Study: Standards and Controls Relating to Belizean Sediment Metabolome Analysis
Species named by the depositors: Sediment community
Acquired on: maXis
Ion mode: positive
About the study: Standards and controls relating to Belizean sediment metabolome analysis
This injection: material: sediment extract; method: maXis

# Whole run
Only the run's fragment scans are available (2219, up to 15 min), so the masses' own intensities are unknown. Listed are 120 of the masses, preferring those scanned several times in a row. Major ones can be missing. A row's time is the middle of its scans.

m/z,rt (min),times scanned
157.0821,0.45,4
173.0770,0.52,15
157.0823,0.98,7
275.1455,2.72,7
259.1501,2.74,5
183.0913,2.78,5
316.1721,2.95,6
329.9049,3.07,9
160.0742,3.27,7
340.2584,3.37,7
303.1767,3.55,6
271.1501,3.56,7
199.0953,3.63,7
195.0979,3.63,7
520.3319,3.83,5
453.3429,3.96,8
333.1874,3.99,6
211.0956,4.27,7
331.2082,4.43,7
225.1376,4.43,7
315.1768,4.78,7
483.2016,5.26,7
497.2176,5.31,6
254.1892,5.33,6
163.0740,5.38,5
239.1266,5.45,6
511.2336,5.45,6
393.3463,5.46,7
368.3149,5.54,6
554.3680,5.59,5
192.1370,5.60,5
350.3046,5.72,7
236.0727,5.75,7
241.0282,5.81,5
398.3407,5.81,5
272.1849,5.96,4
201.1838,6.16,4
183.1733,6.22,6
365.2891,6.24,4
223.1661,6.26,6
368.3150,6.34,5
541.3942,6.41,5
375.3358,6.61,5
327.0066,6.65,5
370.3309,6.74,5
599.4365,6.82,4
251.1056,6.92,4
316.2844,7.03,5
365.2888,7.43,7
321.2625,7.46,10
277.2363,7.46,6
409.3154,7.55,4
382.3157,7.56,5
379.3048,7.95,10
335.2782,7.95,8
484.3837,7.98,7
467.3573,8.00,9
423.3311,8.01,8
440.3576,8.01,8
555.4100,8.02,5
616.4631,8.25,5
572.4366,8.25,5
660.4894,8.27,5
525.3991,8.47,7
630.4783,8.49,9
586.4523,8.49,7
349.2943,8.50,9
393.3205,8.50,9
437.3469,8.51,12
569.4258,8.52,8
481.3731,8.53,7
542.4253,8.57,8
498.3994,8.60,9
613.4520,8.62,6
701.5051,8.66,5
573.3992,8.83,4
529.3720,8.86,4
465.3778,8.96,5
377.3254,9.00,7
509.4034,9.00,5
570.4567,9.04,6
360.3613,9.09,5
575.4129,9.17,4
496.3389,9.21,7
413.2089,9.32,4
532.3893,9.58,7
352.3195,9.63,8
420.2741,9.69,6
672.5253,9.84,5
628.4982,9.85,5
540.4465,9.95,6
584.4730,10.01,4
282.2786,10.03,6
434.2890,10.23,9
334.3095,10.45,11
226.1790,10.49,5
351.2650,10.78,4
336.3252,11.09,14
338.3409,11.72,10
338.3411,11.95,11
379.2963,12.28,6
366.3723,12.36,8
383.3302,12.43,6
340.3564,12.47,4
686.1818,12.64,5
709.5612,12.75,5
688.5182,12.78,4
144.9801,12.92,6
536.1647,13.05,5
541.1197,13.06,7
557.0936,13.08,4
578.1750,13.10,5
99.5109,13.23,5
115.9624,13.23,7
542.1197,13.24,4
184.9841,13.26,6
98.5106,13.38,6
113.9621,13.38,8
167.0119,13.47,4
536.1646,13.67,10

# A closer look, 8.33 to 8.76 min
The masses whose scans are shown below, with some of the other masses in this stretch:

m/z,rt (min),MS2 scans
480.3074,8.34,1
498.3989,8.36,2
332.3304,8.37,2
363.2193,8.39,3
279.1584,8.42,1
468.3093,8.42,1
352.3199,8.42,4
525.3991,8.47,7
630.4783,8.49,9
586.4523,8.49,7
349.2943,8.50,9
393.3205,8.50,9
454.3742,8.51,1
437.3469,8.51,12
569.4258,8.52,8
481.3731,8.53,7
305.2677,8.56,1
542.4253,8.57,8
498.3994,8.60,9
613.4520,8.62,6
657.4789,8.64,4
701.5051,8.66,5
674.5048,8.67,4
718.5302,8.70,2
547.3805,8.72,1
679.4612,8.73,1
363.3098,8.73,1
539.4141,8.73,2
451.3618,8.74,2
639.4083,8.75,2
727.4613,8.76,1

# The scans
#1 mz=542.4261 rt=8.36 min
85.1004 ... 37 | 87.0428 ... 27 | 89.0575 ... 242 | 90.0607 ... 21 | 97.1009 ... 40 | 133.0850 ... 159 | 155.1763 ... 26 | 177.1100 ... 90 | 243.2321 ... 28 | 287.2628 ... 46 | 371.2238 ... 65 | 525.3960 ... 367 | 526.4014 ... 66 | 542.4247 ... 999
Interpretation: Likely formula C27H56O9 ([M+NH4]+, ion C27H60NO9+). Class: Organooxygen compounds.
Peak formulas, by exact mass:
- 542.4247 C27H60NO9+ (precursor)
- 525.3960 C27H57O9+ (NH3 lost)
- 371.2238 C16H35O9+
- 177.1100 C8H17O4+
- 133.0850 C6H13O3+
- 97.1009 C7H13+
- 87.0428 C4H7O2+
- 85.1004 C6H13+
Structure candidates for C27H56O9 [M+NH4]+, most likely first:
- CCCCCCCCCCCOCCOCCOCCOCCOCCOCCOCCOCCO: 0.50
- other: 0.50

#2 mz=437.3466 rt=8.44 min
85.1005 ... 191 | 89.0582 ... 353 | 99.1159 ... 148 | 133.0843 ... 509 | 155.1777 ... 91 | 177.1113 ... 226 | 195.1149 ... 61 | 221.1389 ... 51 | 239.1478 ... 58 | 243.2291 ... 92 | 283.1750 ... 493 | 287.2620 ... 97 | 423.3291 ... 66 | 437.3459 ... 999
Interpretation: Likely formula C23H48O7 ([M+H]+, ion C23H49O7+). Class: Organooxygen compounds.
Peak formulas, by exact mass:
- 437.3459 C23H49O7+ (precursor)
- 423.3291 C22H47O7+ (CH2 lost)
- 243.2291 C15H31O2+
- 239.1478 C10H23O6+
- 177.1113 C8H17O4+
- 155.1777 C11H23+
- 133.0843 C6H13O3+
- 99.1159 C7H15+
- 89.0582 C4H9O2+
- 85.1005 C6H13+
Structure candidates for C23H48O7 [M+H]+, most likely first:
- CCCCCCCCCCCOCCOCCOCCOCCOCCOCCO: 0.40
- other: 0.60

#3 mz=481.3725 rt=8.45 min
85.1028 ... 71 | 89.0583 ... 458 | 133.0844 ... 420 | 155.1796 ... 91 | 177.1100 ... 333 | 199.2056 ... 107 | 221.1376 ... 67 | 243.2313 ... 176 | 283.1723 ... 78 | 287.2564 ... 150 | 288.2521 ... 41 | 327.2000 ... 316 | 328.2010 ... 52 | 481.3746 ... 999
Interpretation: No annotation.

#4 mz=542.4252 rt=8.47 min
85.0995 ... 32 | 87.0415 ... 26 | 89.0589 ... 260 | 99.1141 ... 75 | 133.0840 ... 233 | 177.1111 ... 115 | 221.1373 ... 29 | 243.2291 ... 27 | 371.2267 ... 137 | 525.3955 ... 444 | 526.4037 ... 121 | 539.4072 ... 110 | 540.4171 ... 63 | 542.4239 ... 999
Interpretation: Likely formula C27H56O9 ([M+NH4]+, ion C27H60NO9+). Class: Organooxygen compounds. This scan alone may not settle the call.
Peak formulas, by exact mass:
- 525.3955 C27H57O9+ (NH3 lost)
- 243.2291 C15H31O2+
- 221.1373 C10H21O5+
- 177.1111 C8H17O4+
- 89.0589 C4H9O2+
Structure candidates for C27H56O9 [M+NH4]+, most likely first:
- CCCCCCCCCCCOCCOCCOCCOCCOCCOCCOCCOCCO: 0.38
- other: 0.62

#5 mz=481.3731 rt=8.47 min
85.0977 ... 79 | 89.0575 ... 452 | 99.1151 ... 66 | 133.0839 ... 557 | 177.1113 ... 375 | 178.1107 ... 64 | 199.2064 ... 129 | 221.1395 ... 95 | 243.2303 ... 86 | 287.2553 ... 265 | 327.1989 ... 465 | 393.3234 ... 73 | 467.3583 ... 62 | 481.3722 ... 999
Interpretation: Ion formula probably C25H53O8+. This spectrum alone may not be enough to confirm it.

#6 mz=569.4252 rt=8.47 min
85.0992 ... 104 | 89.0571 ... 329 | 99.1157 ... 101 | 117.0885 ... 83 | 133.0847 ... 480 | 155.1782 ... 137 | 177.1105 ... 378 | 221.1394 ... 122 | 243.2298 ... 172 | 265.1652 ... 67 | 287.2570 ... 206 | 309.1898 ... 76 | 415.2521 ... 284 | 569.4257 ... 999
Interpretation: By mass alone: 155.1782 C11H23+, 133.0847 C6H13O3+, 99.1157 C7H15+. Commonly read as 133.0847 (polyethylene glycol unit), though other structures fit. Tentative formulas, best first: C30H57N4O6+ 0.11.

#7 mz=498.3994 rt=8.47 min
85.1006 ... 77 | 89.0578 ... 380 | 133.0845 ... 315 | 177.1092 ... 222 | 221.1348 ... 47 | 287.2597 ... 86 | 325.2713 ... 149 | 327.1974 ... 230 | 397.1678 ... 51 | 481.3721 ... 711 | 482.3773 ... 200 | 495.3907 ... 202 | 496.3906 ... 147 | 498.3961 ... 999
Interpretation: Ion formula C25H56NO8+; adduct and structure open. This scan alone may not settle the call.

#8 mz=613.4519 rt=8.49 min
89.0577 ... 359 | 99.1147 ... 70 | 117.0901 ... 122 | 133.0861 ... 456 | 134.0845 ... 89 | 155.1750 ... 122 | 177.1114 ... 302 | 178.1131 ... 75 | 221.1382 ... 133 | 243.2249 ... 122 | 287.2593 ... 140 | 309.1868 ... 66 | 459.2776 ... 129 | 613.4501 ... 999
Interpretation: Ion formula C31H65O11+; adduct and structure open. This ion alone may not settle the call.

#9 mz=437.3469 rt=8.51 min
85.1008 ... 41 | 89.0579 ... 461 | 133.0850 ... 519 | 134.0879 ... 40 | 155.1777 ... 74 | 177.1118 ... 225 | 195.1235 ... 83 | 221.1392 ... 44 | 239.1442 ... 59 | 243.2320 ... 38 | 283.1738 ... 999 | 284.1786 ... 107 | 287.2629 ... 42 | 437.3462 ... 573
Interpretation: Likely formula C23H48O7 ([M+H]+, ion C23H49O7+). This scan alone may not settle the call.
Peak formulas, by exact mass:
- 437.3462 C23H49O7+ (precursor)
- 283.1738 C12H27O7+
- 177.1118 C8H17O4+
- 155.1777 C11H23+
- 133.0850 C6H13O3+
- 85.1008 C6H13+
Structure candidates for C23H48O7 [M+H]+, most likely first:
- CCCCCCCCCCCOCCOCCOCCOCCOCCOCCO: 0.27
- CCCCCCC(CCCC)OCCOCCOCCOCCOCCOCCO: 0.04
- CCCCCCOCCOCCOCCOCCOCCOCCOCCCCC: 0.03
- other: 0.66

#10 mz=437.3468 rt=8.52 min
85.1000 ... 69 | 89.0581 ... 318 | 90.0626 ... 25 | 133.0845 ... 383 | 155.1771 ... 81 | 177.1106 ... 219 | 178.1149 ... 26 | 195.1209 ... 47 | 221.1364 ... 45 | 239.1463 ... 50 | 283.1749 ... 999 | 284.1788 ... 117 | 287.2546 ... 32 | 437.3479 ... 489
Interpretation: Ion formula probably C23H49O7+. This scan alone may not settle the call.

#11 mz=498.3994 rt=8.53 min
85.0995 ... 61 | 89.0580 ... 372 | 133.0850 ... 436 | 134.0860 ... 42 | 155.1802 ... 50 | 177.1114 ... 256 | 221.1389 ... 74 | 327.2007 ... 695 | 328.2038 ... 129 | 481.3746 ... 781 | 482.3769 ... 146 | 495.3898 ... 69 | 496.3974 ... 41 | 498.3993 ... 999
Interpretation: Ion formula C25H56NO8+; adduct and structure open. This scan alone may not settle the call.

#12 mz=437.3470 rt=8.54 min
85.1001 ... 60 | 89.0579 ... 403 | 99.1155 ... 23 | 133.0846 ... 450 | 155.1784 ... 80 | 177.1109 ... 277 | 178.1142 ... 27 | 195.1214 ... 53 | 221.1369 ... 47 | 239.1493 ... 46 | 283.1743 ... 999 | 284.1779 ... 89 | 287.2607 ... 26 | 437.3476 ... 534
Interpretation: By mass alone: 155.1784 C11H23+, 85.1001 C6H13+.

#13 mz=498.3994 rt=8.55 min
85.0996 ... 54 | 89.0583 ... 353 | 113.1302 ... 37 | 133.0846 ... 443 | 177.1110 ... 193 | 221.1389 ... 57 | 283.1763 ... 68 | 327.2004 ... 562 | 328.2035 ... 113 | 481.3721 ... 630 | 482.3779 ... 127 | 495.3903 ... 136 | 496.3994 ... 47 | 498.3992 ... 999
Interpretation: Likely formula C25H52O8 ([M+NH4]+, ion C25H56NO8+). Class: Organooxygen compounds. This scan alone may not settle the call.
Peak formulas, by exact mass:
- 498.3992 C25H56NO8+ (precursor)
- 481.3721 C25H53O8+ (NH3 lost)
- 327.2004 C14H31O8+
- 177.1110 C8H17O4+
- 133.0846 C6H13O3+
- 89.0583 C4H9O2+
- 85.0996 C6H13+
Structure candidates for C25H52O8 [M+NH4]+, most likely first:
- CCCCCCCCCCCOCCOCCOCCOCCOCCOCCOCCO: 0.38
- other: 0.62

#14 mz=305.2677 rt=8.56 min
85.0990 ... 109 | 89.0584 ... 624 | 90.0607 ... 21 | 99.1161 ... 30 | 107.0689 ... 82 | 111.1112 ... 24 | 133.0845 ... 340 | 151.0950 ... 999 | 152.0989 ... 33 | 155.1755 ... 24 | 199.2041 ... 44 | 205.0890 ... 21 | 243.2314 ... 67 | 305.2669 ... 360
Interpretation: Tentatively 2-[2-(2-undecoxyethoxy)ethoxy]ethanol, CCCCCCCCCCCOCCOCCOCCO or a related isomer (C17H36O4, [M+H]+). Class: Organooxygen compounds.
Peak formulas, by exact mass:
- 305.2669 C17H37O4+ (precursor)
- 199.2041 C13H27O+
- 151.0950 C6H15O4+
- 107.0689 C4H11O3+

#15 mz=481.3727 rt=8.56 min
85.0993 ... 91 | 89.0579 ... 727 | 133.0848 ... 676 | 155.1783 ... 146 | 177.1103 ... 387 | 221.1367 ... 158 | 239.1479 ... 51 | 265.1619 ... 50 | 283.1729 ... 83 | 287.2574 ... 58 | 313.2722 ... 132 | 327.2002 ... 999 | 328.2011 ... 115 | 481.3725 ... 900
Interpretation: Comes out with scan 13, and the two masses fit one molecule, C25H52O8, as [M+NH4]+ there and [M+H]+ here. So this ion is probably C25H53O8+.
Peak formulas, by exact mass:
- 481.3725 C25H53O8+ (precursor)
- 327.2002 C14H31O8+
- 283.1729 C12H27O7+
- 265.1619 C12H25O6+
- 239.1479 C10H23O6+
- 221.1367 C10H21O5+
- 177.1103 C8H17O4+
- 155.1783 C11H23+
- 133.0848 C6H13O3+

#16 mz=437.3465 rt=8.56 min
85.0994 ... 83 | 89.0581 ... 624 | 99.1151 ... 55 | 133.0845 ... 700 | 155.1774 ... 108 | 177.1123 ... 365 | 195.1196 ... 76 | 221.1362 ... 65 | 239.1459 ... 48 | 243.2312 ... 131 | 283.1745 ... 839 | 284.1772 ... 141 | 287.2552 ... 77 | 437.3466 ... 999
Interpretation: Ion formula probably C23H49O7+. This scan alone may not settle the call.

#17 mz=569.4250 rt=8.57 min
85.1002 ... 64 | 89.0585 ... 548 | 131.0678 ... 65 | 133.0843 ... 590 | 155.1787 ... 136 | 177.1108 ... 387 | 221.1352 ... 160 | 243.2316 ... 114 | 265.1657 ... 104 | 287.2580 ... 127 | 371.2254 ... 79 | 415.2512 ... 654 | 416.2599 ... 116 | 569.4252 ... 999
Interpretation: Likely formula C29H60O10 ([M+H]+, ion C29H61O10+). Class: Organooxygen compounds.
Peak formulas, by exact mass:
- 569.4252 C29H61O10+ (precursor)
- 415.2512 C18H39O10+
- 371.2254 C16H35O9+
- 177.1108 C8H17O4+
- 155.1787 C11H23+
- 133.0843 C6H13O3+
- 89.0585 C4H9O2+
- 85.1002 C6H13+
Structure candidates for C29H60O10 [M+H]+, most likely first:
- CCCCCCCCCCCOCCOCCOCCOCCOCCOCCOCCOCCOCCO: 0.27
- other: 0.73

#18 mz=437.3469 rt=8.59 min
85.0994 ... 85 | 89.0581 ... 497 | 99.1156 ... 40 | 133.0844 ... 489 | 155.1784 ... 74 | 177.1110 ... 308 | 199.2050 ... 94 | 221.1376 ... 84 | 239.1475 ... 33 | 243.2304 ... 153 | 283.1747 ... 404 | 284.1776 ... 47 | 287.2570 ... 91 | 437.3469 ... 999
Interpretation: By mass alone: 155.1784 C11H23+, 99.1156 C7H15+.

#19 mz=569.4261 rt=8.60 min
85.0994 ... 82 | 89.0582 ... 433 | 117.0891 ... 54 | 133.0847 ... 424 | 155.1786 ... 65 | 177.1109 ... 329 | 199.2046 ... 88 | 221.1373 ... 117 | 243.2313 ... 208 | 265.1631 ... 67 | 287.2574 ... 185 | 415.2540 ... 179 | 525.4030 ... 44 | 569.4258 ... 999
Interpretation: By mass alone: 155.1786 C11H23+, 133.0847 C6H13O3+. Commonly read as 133.0847 (polyethylene glycol unit), though other structures fit. Tentative formulas, best first: C30H57N4O6+ 0.10.

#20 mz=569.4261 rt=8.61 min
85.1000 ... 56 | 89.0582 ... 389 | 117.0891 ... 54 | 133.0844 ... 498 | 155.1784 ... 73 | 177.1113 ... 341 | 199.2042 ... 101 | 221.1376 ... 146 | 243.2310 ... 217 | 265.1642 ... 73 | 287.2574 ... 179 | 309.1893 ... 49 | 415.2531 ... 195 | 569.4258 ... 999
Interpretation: By mass alone: 155.1784 C11H23+, 85.1000 C6H13+. Tentative formulas, best first: C30H57N4O6+ 0.19.

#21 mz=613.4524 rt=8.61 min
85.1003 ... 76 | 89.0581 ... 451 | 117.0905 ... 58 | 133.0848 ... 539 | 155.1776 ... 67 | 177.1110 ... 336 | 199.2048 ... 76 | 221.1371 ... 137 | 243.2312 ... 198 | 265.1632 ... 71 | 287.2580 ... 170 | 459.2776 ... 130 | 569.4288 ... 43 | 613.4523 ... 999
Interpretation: By mass alone: 155.1776 C11H23+, 133.0848 C6H13O3+, 117.0905 C6H13O2+, 85.1003 C6H13+. Commonly read as 133.0848 (polyethylene glycol unit), though other structures fit. Tentative formulas, best first: C32H61N4O7+ 0.18.

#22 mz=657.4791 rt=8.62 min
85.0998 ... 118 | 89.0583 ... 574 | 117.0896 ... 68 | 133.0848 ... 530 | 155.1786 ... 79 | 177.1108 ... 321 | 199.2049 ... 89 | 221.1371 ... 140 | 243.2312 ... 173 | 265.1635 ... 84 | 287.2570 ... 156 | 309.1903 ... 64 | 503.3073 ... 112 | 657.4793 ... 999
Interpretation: By mass alone: 155.1786 C11H23+, 133.0848 C6H13O3+. Commonly read as 133.0848 (polyethylene glycol unit), though other structures fit.

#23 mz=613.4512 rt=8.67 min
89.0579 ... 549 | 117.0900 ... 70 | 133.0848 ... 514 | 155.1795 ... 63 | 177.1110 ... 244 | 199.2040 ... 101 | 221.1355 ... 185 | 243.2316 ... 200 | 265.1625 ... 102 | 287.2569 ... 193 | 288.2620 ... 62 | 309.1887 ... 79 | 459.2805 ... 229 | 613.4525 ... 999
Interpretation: By mass alone: 133.0848 C6H13O3+, 117.0900 C6H13O2+. Commonly read as 133.0848 (polyethylene glycol unit), though other structures fit. Tentative formulas, best first: C32H61N4O7+ 0.13.

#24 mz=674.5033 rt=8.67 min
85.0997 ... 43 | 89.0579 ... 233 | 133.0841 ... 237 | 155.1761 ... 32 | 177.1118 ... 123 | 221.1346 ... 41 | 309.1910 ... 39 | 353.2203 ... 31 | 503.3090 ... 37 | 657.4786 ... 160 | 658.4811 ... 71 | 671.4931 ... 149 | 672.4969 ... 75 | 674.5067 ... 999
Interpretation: Unknown.

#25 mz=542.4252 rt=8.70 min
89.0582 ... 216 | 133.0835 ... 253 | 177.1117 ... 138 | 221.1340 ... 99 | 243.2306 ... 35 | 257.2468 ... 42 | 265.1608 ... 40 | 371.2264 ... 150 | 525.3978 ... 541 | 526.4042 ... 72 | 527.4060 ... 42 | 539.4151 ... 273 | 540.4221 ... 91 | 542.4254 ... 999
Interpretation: Likely formula C27H56O9 ([M+NH4]+, ion C27H60NO9+). Class: Organooxygen compounds. This scan alone may not settle the call.
Peak formulas, by exact mass:
- 525.3978 C27H57O9+ (NH3 lost)
- 371.2264 C16H35O9+
- 257.2468 C16H33O2+
- 243.2306 C15H31O2+
- 177.1117 C8H17O4+
- 89.0582 C4H9O2+
Structure candidates for C27H56O9 [M+NH4]+, most likely first:
- CCCCCCCCCCCOCCOCCOCCOCCOCCOCCOCCOCCO: 0.38
- other: 0.62

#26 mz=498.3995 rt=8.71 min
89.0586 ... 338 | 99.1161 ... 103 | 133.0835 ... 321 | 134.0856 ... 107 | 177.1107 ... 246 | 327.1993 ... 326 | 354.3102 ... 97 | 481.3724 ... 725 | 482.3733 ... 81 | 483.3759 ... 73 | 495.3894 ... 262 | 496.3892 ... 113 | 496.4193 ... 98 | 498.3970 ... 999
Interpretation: Likely formula C25H52O8 ([M+NH4]+, ion C25H56NO8+).

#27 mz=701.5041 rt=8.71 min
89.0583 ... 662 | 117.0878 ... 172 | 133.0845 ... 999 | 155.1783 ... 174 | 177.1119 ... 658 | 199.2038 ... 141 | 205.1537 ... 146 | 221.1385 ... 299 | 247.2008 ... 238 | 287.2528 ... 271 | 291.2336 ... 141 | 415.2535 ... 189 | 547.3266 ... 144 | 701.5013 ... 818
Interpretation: By mass alone: 155.1783 C11H23+.

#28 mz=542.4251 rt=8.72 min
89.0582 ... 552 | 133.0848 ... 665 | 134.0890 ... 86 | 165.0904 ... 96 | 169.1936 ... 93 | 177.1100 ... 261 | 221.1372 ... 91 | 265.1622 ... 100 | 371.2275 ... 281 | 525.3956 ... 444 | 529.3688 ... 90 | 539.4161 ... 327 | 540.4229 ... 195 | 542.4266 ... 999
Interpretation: Neutral losses: NH3 to 525.3956. By mass alone: 169.1936 C12H25+, 165.0904 C10H13O2+, 133.0848 C6H13O3+. Commonly read as 133.0848 (polyethylene glycol unit), though other structures fit.

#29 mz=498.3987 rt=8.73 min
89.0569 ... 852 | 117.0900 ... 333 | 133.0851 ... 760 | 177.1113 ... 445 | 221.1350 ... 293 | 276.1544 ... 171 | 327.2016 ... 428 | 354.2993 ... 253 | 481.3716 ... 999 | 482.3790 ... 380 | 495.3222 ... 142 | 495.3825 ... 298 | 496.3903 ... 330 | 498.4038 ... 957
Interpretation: By mass alone: 133.0851 C6H13O3+, 117.0900 C6H13O2+. Commonly read as 133.0851 (polyethylene glycol unit), though other structures fit.

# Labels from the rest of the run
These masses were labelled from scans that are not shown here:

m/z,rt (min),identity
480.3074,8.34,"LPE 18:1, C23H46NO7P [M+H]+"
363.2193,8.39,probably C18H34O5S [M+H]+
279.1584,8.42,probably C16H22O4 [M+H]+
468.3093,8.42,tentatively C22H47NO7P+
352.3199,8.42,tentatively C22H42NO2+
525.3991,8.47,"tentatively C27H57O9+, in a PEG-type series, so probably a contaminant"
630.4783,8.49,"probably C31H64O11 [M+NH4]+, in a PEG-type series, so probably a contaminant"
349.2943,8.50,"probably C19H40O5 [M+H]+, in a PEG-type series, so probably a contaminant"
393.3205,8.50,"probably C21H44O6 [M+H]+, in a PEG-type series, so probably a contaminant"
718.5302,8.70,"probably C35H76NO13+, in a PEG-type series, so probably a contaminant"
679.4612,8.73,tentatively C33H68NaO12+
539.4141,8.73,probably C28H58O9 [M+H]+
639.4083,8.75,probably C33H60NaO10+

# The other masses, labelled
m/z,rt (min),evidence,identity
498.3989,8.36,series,"probably a PEG-type polymer or detergent, in a series 44.026 Da apart in neutral mass"
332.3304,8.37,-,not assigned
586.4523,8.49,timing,"probably [M+NH4]+ of the molecule that gives 569.4258 (C29H60O10), in a PEG-type series, so probably a contaminant"
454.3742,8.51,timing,"probably [M+NH4]+ of the molecule that gives 437.3469 (C23H48O7), in a PEG-type series, so probably a contaminant"
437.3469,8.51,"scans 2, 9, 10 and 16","probably C23H48O7 [M+H]+, in a PEG-type series, so probably a contaminant"
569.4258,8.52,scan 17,"probably C29H60O10 [M+H]+, in a PEG-type series, so probably a contaminant"
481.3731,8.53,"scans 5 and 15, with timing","probably [M+H]+ of the molecule that gives 498.3994 (C25H52O8), in a PEG-type series, so probably a contaminant"
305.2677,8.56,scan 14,"tentatively 2-[2-(2-undecoxyethoxy)ethoxy]ethanol or an isomer, C17H36O4 [M+H]+, usually a lab contaminant"
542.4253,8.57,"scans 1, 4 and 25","probably C27H56O9 [M+NH4]+, in a PEG-type series, so probably a contaminant"
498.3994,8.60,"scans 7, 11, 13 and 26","probably C25H52O8 [M+NH4]+, in a PEG-type series, so probably a contaminant"
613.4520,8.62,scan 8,"probably C31H65O11+, in a PEG-type series, so probably a contaminant"
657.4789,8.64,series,"probably a PEG-type polymer or detergent, in a series 44.026 Da apart in neutral mass"
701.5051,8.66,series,"probably a PEG-type polymer or detergent, in a series 44.026 Da apart in neutral mass"
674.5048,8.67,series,"probably a PEG-type polymer or detergent, in a series 44.026 Da apart in neutral mass"
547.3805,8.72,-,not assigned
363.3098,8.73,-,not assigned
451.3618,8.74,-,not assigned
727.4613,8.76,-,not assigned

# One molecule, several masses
- At 8.51 min, 2 masses probably come from one molecule, C23H48O7, in a PEG-type series, so probably a contaminant: 437.3469 [M+H]+ and 454.3742 [M+NH4]+.
- At 8.52 min, 2 masses probably come from one molecule, C29H60O10, in a PEG-type series, so probably a contaminant: 569.4258 [M+H]+ and 586.4523 [M+NH4]+.
- At 8.60 min, 2 masses probably come from one molecule, C25H52O8, in a PEG-type series, so probably a contaminant: 498.3994 [M+NH4]+ and 481.3731 [M+H]+.